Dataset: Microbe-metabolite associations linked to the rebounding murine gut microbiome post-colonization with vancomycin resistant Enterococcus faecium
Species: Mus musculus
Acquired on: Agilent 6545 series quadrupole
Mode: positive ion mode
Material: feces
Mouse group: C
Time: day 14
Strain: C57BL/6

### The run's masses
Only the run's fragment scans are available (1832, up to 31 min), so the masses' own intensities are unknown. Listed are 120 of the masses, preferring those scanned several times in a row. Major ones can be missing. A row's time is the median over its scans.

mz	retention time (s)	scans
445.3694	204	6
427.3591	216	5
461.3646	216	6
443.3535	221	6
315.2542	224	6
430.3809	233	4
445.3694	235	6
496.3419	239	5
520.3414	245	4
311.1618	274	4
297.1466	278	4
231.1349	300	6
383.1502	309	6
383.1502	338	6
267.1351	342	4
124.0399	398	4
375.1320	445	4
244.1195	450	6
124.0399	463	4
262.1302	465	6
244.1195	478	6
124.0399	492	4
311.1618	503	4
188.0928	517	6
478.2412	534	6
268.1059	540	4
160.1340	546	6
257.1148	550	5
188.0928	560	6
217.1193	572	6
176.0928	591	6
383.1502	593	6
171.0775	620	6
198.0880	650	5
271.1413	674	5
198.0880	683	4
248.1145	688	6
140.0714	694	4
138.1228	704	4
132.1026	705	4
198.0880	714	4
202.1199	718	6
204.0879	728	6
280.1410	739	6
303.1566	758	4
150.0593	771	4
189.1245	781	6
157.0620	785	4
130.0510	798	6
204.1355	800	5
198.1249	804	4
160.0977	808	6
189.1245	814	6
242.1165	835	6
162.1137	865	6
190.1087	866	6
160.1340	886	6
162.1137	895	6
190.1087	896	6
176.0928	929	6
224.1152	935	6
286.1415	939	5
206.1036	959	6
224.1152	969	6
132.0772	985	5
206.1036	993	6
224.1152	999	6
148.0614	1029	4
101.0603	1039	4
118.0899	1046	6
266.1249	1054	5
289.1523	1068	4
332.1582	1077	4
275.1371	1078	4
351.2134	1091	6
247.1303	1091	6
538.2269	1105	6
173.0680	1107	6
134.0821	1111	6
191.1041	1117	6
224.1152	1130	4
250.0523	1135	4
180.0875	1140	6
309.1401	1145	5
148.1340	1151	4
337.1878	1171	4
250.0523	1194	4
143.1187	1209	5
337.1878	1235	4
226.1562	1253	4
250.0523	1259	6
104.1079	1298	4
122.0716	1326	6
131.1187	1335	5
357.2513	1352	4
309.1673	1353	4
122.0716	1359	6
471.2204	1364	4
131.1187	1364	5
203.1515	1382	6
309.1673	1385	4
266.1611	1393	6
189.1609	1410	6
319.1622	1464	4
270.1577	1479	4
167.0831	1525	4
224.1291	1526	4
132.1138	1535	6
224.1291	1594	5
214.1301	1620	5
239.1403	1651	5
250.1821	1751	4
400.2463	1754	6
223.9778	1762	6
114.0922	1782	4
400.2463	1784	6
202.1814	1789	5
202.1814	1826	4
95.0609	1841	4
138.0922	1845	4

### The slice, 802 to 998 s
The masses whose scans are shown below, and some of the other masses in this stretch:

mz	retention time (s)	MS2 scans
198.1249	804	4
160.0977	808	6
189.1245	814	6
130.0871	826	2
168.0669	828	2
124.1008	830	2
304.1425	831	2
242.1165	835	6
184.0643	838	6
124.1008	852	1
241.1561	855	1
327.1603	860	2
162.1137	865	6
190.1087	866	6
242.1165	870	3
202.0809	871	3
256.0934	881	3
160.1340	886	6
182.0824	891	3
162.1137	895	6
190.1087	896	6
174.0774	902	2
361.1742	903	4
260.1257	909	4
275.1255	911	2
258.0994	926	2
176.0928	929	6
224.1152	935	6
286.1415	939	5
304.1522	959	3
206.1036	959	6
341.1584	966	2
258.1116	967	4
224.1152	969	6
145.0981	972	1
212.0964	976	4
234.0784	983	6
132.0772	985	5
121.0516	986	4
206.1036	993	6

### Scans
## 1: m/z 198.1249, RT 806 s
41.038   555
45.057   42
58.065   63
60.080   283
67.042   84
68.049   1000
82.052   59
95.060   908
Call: Composition C9H16N3O2+; not identified further. Likely class: Carboxylic acids and derivatives.
Peaks: 41.038: C3H5+ | 58.065: C3H8N+ | 60.080: C3H10N+ | 68.049: C4H6N+ | 95.060: C5H7N2+

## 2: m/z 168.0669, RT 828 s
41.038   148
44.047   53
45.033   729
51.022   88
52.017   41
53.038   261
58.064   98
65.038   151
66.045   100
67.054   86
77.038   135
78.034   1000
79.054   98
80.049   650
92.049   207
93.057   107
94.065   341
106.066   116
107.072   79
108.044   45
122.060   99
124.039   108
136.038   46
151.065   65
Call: Composition C8H10NO3+; not identified further.
Peaks: 41.038: C3H5+ | 45.033: C2H5O+ | 51.022: C4H3+ | 52.017: C3H2N+ | 53.038: C4H5+ | 65.038: C5H5+ | 67.054: C5H7+ | 77.038: C6H5+ (C2H5NO3 lost) | 78.034: C5H4N+ (C3H6O3 lost) | 79.054: C6H7+ (C2H3NO3 lost) | 80.049: C5H6N+ (C3H4O3 lost) | 92.049: C6H6N+ (C2H4O3 lost) | 93.057: C6H7N+• | 94.065: C6H8N+ (C2H2O3 lost) | 106.066: C7H8N+ (CH2O3 lost) | 108.044: C6H6NO+ (C2H4O2 lost) | 122.060: C7H8NO+ (CH2O2 lost) | 124.039: C6H6NO2+ (C2H4O lost) | 136.038: C7H6NO2+ (CH4O lost)

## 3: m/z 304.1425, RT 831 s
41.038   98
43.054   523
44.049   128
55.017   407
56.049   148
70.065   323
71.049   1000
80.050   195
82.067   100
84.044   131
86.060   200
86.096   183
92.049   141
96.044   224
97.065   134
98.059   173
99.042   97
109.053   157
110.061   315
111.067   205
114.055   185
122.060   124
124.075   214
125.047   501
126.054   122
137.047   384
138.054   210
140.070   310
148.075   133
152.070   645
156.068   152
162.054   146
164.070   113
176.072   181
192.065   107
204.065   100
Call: Fragments with one fitting formula: 152.070 C8H10NO2+, 140.070 C7H10NO2+, 124.075 C7H10NO+, 122.060 C7H8NO+, 114.055 C5H8NO2+, 97.065 C6H9O+, 86.096 C5H12N+, 86.060 C4H8NO+, 84.044 C4H6NO+, 80.050 C5H6N+, 71.049 C4H7O+, 70.065 C4H8N+, 55.017 C3H3O+, 44.049 C2H6N+, 43.054 C3H7+. Commonly read as 86.096 (leucine or isoleucine immonium), 70.065 (proline immonium), though other structures fit.

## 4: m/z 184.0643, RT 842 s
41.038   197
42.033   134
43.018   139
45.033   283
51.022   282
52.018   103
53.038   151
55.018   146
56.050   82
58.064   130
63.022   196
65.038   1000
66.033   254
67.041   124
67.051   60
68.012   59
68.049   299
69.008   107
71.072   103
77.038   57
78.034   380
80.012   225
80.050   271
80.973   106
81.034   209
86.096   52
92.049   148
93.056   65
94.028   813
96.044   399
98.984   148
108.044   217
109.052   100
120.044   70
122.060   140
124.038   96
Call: Candidate ion formulas, none certain: C5H14NO4S+ 0.20. Fragments with one fitting formula: 86.096 C5H12N+, 80.050 C5H6N+, 78.034 C5H4N+, 77.038 C6H5+, 66.033 C4H4N+, 65.038 C5H5+, 56.050 C3H6N+, 53.038 C4H5+, 52.018 C3H2N+, 51.022 C4H3+, 41.038 C3H5+.

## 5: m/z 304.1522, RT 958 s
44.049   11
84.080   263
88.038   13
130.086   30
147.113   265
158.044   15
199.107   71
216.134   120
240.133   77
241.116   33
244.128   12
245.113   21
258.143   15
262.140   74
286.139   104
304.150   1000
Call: Ion C12H22N3O6+, likely [M+H]+ of C12H21N3O6; structure open. Likely class: Carboxylic acids and derivatives.
Peaks: 44.049: C2H6N+ | 84.080: C5H10N+ | 88.038: C3H6NO2+ | 130.086: C6H12NO2+ | 147.113: C6H15N2O2+ | 158.044: C6H8NO4+ | 199.107: C9H15N2O3+ | 216.134: C9H18N3O3+ (C3H4O3 lost) | 240.133: C11H18N3O3+ (CH2O2 + H2O lost) | 245.113: C10H17N2O5+ (C2H5NO lost) | 286.139: C12H20N3O5+ (H2O lost) | 304.150: precursor

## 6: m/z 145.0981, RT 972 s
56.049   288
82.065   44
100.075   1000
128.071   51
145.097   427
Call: Composition C6H13N2O2+; not identified further.
Peaks: 56.049: C3H6N+ (C3H7NO2 lost) | 82.065: C5H8N+ (CH5NO2 lost) | 100.075: C5H10NO+ (CH3NO lost) | 128.071: C6H10NO2+ (NH3 lost) | 145.097: precursor

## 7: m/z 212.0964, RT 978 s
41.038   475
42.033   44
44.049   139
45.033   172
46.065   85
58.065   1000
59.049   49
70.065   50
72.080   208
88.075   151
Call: Likely C[N+](C)(CCO)CCCS(=O)(=O)[O-] (C7H18NO4S, [M]+). Likely class: Organic sulfonic acids and derivatives.
Peaks: 41.038: C3H5+ | 42.033: C2H4N+ | 44.049: C2H6N+ | 45.033: C2H5O+ | 46.065: C2H8N+ | 58.065: C3H8N+ dimethyliminium | 59.049: C3H7O+ | 70.065: C4H8N+ | 72.080: C4H10N+ | 88.075: C4H10NO+
Chance of each structure for C7H17NO4S [M]+: C[N+](C)(CCO)CCCS(=O)(=O)[O-], p=81% | something else, p=19%

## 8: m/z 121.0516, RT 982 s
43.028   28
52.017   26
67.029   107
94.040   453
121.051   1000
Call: Likely Purine, c1ncc2nc[nH]c2n1 (C5H4N4, [M+H]+).
Peaks: 52.017: C3H2N+ (C2H3N3 lost) | 67.029: C3H3N2+ (C2H2N2 lost) | 94.040: C4H4N3+ (HCN lost) | 121.051: precursor
Chance of each structure for C5H4N4 [M+H]+: Purine, c1ncc2nc[nH]c2n1, p=86% | something else, p=14%

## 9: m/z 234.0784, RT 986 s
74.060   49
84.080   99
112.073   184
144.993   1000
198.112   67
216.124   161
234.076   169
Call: Ion C7H17NNaO4S+, likely [M+Na]+ of C7H17NO4S; structure open. Likely class: Organic sulfonic acids and derivatives.
Peaks: 74.060: C3H8NO+ | 84.080: C5H10N+ | 112.073: C4H11NNaO+ | 144.993: C3H6NaO3S+ (C4H11NO lost) | 234.076: precursor
Chance of each structure for C7H17NO4S [M+Na]+: C[N+](C)(CCO)CCCS(=O)(=O)[O-], p=50% | something else, p=50%

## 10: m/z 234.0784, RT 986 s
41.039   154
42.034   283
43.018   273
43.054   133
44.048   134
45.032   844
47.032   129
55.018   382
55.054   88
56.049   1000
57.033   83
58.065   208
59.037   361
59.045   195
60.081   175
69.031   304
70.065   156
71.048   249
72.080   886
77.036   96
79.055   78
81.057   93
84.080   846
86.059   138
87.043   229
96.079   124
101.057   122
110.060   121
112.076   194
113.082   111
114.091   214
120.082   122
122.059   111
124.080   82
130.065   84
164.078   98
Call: Composition C7H17NNaO4S+; not identified further. Another ion of the same compound would help confirm this.
Peaks: 41.039: C3H5+ | 42.034: C2H4N+ | 43.018: C2H3O+ | 43.054: C3H7+ | 55.018: C3H3O+ | 55.054: C4H7+ | 56.049: C3H6N+ | 57.033: C3H5O+ | 58.065: C3H8N+ | 60.081: C3H10N+ | 69.031: C2H6NaO+ | 70.065: C4H8N+ | 71.048: C4H7O+ | 72.080: C4H10N+ | 79.055: C6H7+ | 84.080: C5H10N+ | 86.059: C4H8NO+ | 87.043: C4H7O2+ | 96.079: C4H11NNa+ | 110.060: C6H8NO+ | 112.076: C6H10NO+ | 114.091: C6H12NO+ | 122.059: C7H8NO+

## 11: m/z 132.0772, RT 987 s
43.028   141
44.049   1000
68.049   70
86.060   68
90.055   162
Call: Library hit: Creatine; C4H9N3O2; [M+H]+; CN(CC(=O)O)C(=N)N. Compound class: Organic acids and derivatives / Carboxylic acids and derivatives.
Peaks: 44.049: C2H6N+ (C2H4N2O2 lost) | 90.055: C3H8NO2+ (CH2N2 lost)

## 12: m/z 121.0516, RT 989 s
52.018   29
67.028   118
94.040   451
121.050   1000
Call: Purine, C5H4N4, [M+H]+, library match (level 2). SMILES c1ncc2nc[nH]c2n1. Belongs to Organoheterocyclic compounds > Imidazopyrimidines.
Peaks: 52.018: C3H2N+ (C2H3N3 lost) | 67.028: C3H3N2+ (C2H2N2 lost) | 94.040: C4H4N3+ (HCN lost) | 121.050: precursor

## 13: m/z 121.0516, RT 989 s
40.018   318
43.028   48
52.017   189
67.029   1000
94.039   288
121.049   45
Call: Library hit: Purine; C5H4N4; [M+H]+; c1ncc2nc[nH]c2n1.
Peaks: 40.018: C2H2N+ (C3H3N3 lost) | 52.017: C3H2N+ (C2H3N3 lost) | 67.029: C3H3N2+ (C2H2N2 lost) | 94.039: C4H4N3+ (HCN lost) | 121.049: precursor

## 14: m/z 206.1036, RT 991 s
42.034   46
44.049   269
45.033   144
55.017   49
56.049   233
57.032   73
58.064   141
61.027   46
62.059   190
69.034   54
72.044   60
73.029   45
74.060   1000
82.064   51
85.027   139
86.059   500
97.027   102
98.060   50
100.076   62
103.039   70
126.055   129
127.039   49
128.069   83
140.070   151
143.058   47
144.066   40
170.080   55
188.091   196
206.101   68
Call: Composition C8H16NO5+; not identified further.
Peaks: 42.034: C2H4N+ | 44.049: C2H6N+ | 45.033: C2H5O+ | 55.017: C3H3O+ | 56.049: C3H6N+ | 58.064: C3H8N+ | 61.027: C2H5O2+ | 62.059: C2H8NO+ | 69.034: C4H5O+ | 72.044: C3H6NO+ | 73.029: C3H5O2+ | 74.060: C3H8NO+ | 86.059: C4H8NO+ | 97.027: C5H5O2+ | 98.060: C5H8NO+ | 100.076: C5H10NO+ | 103.039: C4H7O3+ | 126.055: C6H8NO2+ | 127.039: C6H7O3+ | 140.070: C7H10NO2+ | 144.066: C6H10NO3+ (C2H6O2 lost) | 170.080: C8H12NO3+ (2 H2O lost) | 188.091: C8H14NO4+ (H2O lost) | 206.101: precursor
Chance of each structure for C8H17NO6 [M+H-H2O]+: O=CC(NCCO)C(O)C(O)C(O)CO (in silico), p=11% | O=C(CNCCO)C(O)C(O)C(O)CO (in silico), p=4% | something else, p=85%

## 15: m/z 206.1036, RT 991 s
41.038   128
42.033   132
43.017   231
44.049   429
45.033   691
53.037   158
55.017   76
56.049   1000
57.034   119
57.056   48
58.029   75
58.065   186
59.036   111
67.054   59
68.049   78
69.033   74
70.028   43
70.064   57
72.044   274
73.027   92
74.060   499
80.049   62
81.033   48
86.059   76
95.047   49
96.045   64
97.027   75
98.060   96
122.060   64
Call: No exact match. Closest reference: Miglitol, OCCN1CC(O)C(O)C(O)C1CO ([M+H]+ 208.1179), shifted by -2.0157 (-H2). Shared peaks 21, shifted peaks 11. That gives C8H15NO5 ([M+H]+). The formula is firmer than the structure.
Peaks: 41.038: C3H5+ | 42.033: C2H4N+ | 44.049: C2H6N+ | 45.033: C2H5O+ | 55.017: C3H3O+ | 56.049: C3H6N+ | 57.034: C3H5O+ | 58.029: C2H4NO+ | 58.065: C3H8N+ | 67.054: C5H7+ | 68.049: C4H6N+ | 69.033: C4H5O+ | 70.064: C4H8N+ | 72.044: C3H6NO+ | 74.060: C3H8NO+ | 80.049: C5H6N+ | 96.045: C5H6NO+ | 98.060: C5H8NO+ | 122.060: C7H8NO+

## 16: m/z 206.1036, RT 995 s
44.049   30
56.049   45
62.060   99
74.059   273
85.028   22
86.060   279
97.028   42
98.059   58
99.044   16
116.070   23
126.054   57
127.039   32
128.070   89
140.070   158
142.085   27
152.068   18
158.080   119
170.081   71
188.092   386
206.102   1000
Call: Composition C8H16NO5+; not identified further. Likely class: Organooxygen compounds.
Peaks: 44.049: C2H6N+ | 56.049: C3H6N+ | 62.060: C2H8NO+ | 74.059: C3H8NO+ | 85.028: C4H5O2+ | 86.060: C4H8NO+ | 97.028: C5H5O2+ | 98.059: C5H8NO+ | 99.044: C5H7O2+ | 116.070: C5H10NO2+ (C3H6O3 lost) | 126.054: C6H8NO2+ | 127.039: C6H7O3+ | 128.070: C6H10NO2+ (C2H6O3 lost) | 140.070: C7H10NO2+ | 142.085: C7H12NO2+ (CH2O2 + H2O lost) | 158.080: C7H12NO3+ (CH4O2 lost) | 170.081: C8H12NO3+ (2 H2O lost) | 188.092: C8H14NO4+ (H2O lost) | 206.102: precursor

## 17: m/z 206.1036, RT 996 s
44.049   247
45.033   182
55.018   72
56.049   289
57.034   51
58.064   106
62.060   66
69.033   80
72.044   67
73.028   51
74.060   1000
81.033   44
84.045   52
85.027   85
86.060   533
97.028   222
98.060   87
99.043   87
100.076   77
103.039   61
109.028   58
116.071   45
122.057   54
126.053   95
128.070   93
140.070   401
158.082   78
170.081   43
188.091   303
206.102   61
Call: Composition C8H16NO5+; not identified further.
Peaks: 44.049: C2H6N+ | 45.033: C2H5O+ | 55.018: C3H3O+ | 56.049: C3H6N+ | 57.034: C3H5O+ | 58.064: C3H8N+ | 62.060: C2H8NO+ | 69.033: C4H5O+ | 72.044: C3H6NO+ | 73.028: C3H5O2+ | 74.060: C3H8NO+ | 81.033: C5H5O+ | 84.045: C4H6NO+ | 86.060: C4H8NO+ | 97.028: C5H5O2+ | 98.060: C5H8NO+ | 99.043: C5H7O2+ | 100.076: C5H10NO+ | 103.039: C4H7O3+ | 109.028: C6H5O2+ | 116.071: C5H10NO2+ (C3H6O3 lost) | 128.070: C6H10NO2+ (C2H6O3 lost) | 140.070: C7H10NO2+ | 170.081: C8H12NO3+ (2 H2O lost) | 188.091: C8H14NO4+ (H2O lost) | 206.102: precursor

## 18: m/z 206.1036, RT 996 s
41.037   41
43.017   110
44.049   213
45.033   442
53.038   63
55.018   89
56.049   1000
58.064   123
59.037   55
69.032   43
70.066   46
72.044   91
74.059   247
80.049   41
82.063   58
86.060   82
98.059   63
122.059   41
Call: Composition C8H16NO5+; not identified further.
Peaks: 43.017: C2H3O+ | 44.049: C2H6N+ | 45.033: C2H5O+ | 53.038: C4H5+ | 55.018: C3H3O+ | 56.049: C3H6N+ | 58.064: C3H8N+ | 69.032: C4H5O+ | 70.066: C4H8N+ | 72.044: C3H6NO+ | 74.059: C3H8NO+ | 80.049: C5H6N+ | 86.060: C4H8NO+ | 98.059: C5H8NO+
Chance of each structure for C8H17NO6 [M+H-H2O]+: O=CC(NCCO)C(O)C(O)C(O)CO (in silico), p=9% | O=C(CNCCO)C(O)C(O)C(O)CO (in silico), p=5% | something else, p=86%

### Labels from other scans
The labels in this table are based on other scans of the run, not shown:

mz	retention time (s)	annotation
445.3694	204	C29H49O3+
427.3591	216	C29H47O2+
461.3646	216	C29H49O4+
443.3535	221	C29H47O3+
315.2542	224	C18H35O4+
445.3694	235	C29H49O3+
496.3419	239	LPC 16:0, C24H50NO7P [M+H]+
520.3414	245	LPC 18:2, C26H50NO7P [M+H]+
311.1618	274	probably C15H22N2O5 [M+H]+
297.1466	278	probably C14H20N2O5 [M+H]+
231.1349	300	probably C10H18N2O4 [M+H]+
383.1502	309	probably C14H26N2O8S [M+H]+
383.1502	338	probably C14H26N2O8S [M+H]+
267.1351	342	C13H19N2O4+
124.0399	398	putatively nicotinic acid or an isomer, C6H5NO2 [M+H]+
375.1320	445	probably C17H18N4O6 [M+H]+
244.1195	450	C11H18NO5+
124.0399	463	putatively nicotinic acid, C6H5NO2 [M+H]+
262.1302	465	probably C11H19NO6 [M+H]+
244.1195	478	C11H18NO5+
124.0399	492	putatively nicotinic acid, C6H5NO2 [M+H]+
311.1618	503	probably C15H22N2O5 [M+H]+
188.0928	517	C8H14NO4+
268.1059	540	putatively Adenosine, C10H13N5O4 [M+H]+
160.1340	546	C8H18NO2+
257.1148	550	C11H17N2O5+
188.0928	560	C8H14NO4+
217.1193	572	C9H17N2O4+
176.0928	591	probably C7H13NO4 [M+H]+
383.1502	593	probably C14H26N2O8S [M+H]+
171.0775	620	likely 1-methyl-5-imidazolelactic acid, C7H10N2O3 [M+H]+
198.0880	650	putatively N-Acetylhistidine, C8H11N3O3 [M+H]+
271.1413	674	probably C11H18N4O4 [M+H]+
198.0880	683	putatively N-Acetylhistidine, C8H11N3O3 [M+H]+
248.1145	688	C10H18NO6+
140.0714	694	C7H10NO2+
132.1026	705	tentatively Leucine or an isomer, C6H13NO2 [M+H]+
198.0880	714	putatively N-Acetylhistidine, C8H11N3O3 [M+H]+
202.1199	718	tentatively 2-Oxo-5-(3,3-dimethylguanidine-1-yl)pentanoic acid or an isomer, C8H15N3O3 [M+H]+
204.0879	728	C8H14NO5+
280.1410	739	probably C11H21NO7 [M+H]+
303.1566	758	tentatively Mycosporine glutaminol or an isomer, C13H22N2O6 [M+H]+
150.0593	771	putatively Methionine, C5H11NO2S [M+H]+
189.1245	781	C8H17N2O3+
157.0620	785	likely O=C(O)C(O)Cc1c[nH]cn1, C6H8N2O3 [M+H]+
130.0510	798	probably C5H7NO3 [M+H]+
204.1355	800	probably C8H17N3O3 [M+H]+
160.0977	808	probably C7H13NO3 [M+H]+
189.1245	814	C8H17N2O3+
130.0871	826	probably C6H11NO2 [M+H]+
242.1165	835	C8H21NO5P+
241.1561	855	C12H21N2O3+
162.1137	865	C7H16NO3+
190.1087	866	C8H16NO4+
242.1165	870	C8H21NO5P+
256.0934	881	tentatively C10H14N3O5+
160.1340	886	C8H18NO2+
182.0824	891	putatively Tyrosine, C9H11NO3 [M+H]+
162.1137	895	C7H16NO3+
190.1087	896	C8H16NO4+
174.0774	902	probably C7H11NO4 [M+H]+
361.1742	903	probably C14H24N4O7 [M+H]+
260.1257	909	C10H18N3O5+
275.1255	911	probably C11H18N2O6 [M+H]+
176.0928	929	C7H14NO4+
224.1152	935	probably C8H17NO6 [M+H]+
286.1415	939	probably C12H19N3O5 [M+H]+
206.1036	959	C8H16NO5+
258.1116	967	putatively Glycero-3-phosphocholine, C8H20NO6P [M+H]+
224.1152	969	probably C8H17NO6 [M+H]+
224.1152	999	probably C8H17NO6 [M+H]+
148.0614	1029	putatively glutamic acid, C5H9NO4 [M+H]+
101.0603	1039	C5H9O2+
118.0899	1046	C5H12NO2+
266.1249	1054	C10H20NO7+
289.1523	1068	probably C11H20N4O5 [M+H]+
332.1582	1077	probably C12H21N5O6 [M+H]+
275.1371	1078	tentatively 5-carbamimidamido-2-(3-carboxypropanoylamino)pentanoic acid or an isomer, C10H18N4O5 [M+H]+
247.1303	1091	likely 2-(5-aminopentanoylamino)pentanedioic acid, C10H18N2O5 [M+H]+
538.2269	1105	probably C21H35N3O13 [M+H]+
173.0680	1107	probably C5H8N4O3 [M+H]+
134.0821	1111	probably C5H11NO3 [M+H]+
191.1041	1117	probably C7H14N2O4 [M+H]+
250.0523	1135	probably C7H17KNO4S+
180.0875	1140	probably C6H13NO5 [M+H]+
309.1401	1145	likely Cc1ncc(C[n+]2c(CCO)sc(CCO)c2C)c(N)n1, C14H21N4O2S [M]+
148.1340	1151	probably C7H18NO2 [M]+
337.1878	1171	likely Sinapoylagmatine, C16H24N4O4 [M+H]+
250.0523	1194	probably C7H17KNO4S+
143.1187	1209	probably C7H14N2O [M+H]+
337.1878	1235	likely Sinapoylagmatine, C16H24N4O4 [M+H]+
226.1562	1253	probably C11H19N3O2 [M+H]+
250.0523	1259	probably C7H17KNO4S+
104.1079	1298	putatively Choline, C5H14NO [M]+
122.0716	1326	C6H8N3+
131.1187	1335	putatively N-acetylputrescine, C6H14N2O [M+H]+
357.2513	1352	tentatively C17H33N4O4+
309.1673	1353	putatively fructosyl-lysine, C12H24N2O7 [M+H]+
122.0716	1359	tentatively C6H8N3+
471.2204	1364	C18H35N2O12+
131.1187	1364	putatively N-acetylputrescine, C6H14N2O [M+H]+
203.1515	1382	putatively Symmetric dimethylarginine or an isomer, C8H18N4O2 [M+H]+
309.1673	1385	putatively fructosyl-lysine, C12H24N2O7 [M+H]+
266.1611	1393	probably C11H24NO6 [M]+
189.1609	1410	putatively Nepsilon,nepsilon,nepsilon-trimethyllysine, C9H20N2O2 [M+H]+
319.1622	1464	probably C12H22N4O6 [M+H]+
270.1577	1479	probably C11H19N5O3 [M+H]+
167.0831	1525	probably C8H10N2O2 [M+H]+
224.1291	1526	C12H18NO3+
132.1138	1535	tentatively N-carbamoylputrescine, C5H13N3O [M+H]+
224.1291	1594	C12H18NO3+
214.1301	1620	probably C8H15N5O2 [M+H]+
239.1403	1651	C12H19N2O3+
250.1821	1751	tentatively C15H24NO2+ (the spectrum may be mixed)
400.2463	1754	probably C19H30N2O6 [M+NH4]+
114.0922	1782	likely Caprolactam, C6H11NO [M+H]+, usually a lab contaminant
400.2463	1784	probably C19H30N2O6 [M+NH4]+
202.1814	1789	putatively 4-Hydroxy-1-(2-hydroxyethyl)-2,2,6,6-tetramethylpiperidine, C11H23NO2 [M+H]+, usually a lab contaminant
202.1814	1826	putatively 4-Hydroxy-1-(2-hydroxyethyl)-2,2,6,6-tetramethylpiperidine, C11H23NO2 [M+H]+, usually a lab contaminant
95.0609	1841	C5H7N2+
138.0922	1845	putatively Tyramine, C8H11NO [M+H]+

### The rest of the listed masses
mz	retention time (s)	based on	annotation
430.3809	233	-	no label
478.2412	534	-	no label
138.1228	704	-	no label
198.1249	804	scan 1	C9H16N3O2+
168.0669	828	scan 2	C8H10NO3+
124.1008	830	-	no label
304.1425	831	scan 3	no label
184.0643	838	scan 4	no label
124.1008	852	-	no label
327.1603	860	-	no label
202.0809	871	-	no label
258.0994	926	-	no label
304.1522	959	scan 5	probably C12H21N3O6 [M+H]+
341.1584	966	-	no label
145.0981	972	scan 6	C6H13N2O2+
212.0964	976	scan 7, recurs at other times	likely C[N+](C)(CCO)CCCS(=O)(=O)[O-], C7H18NO4S [M]+, usually a lab contaminant (perhaps background, or a peak's tail)
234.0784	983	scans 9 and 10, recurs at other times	probably C7H17NO4S [M+Na]+ (perhaps background, or a peak's tail)
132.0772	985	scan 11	putatively Creatine, C4H9N3O2 [M+H]+
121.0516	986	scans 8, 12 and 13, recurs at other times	likely Purine, C5H4N4 [M+H]+ (perhaps background, or a peak's tail)
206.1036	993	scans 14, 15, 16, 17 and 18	probably C8H15NO5 [M+H]+
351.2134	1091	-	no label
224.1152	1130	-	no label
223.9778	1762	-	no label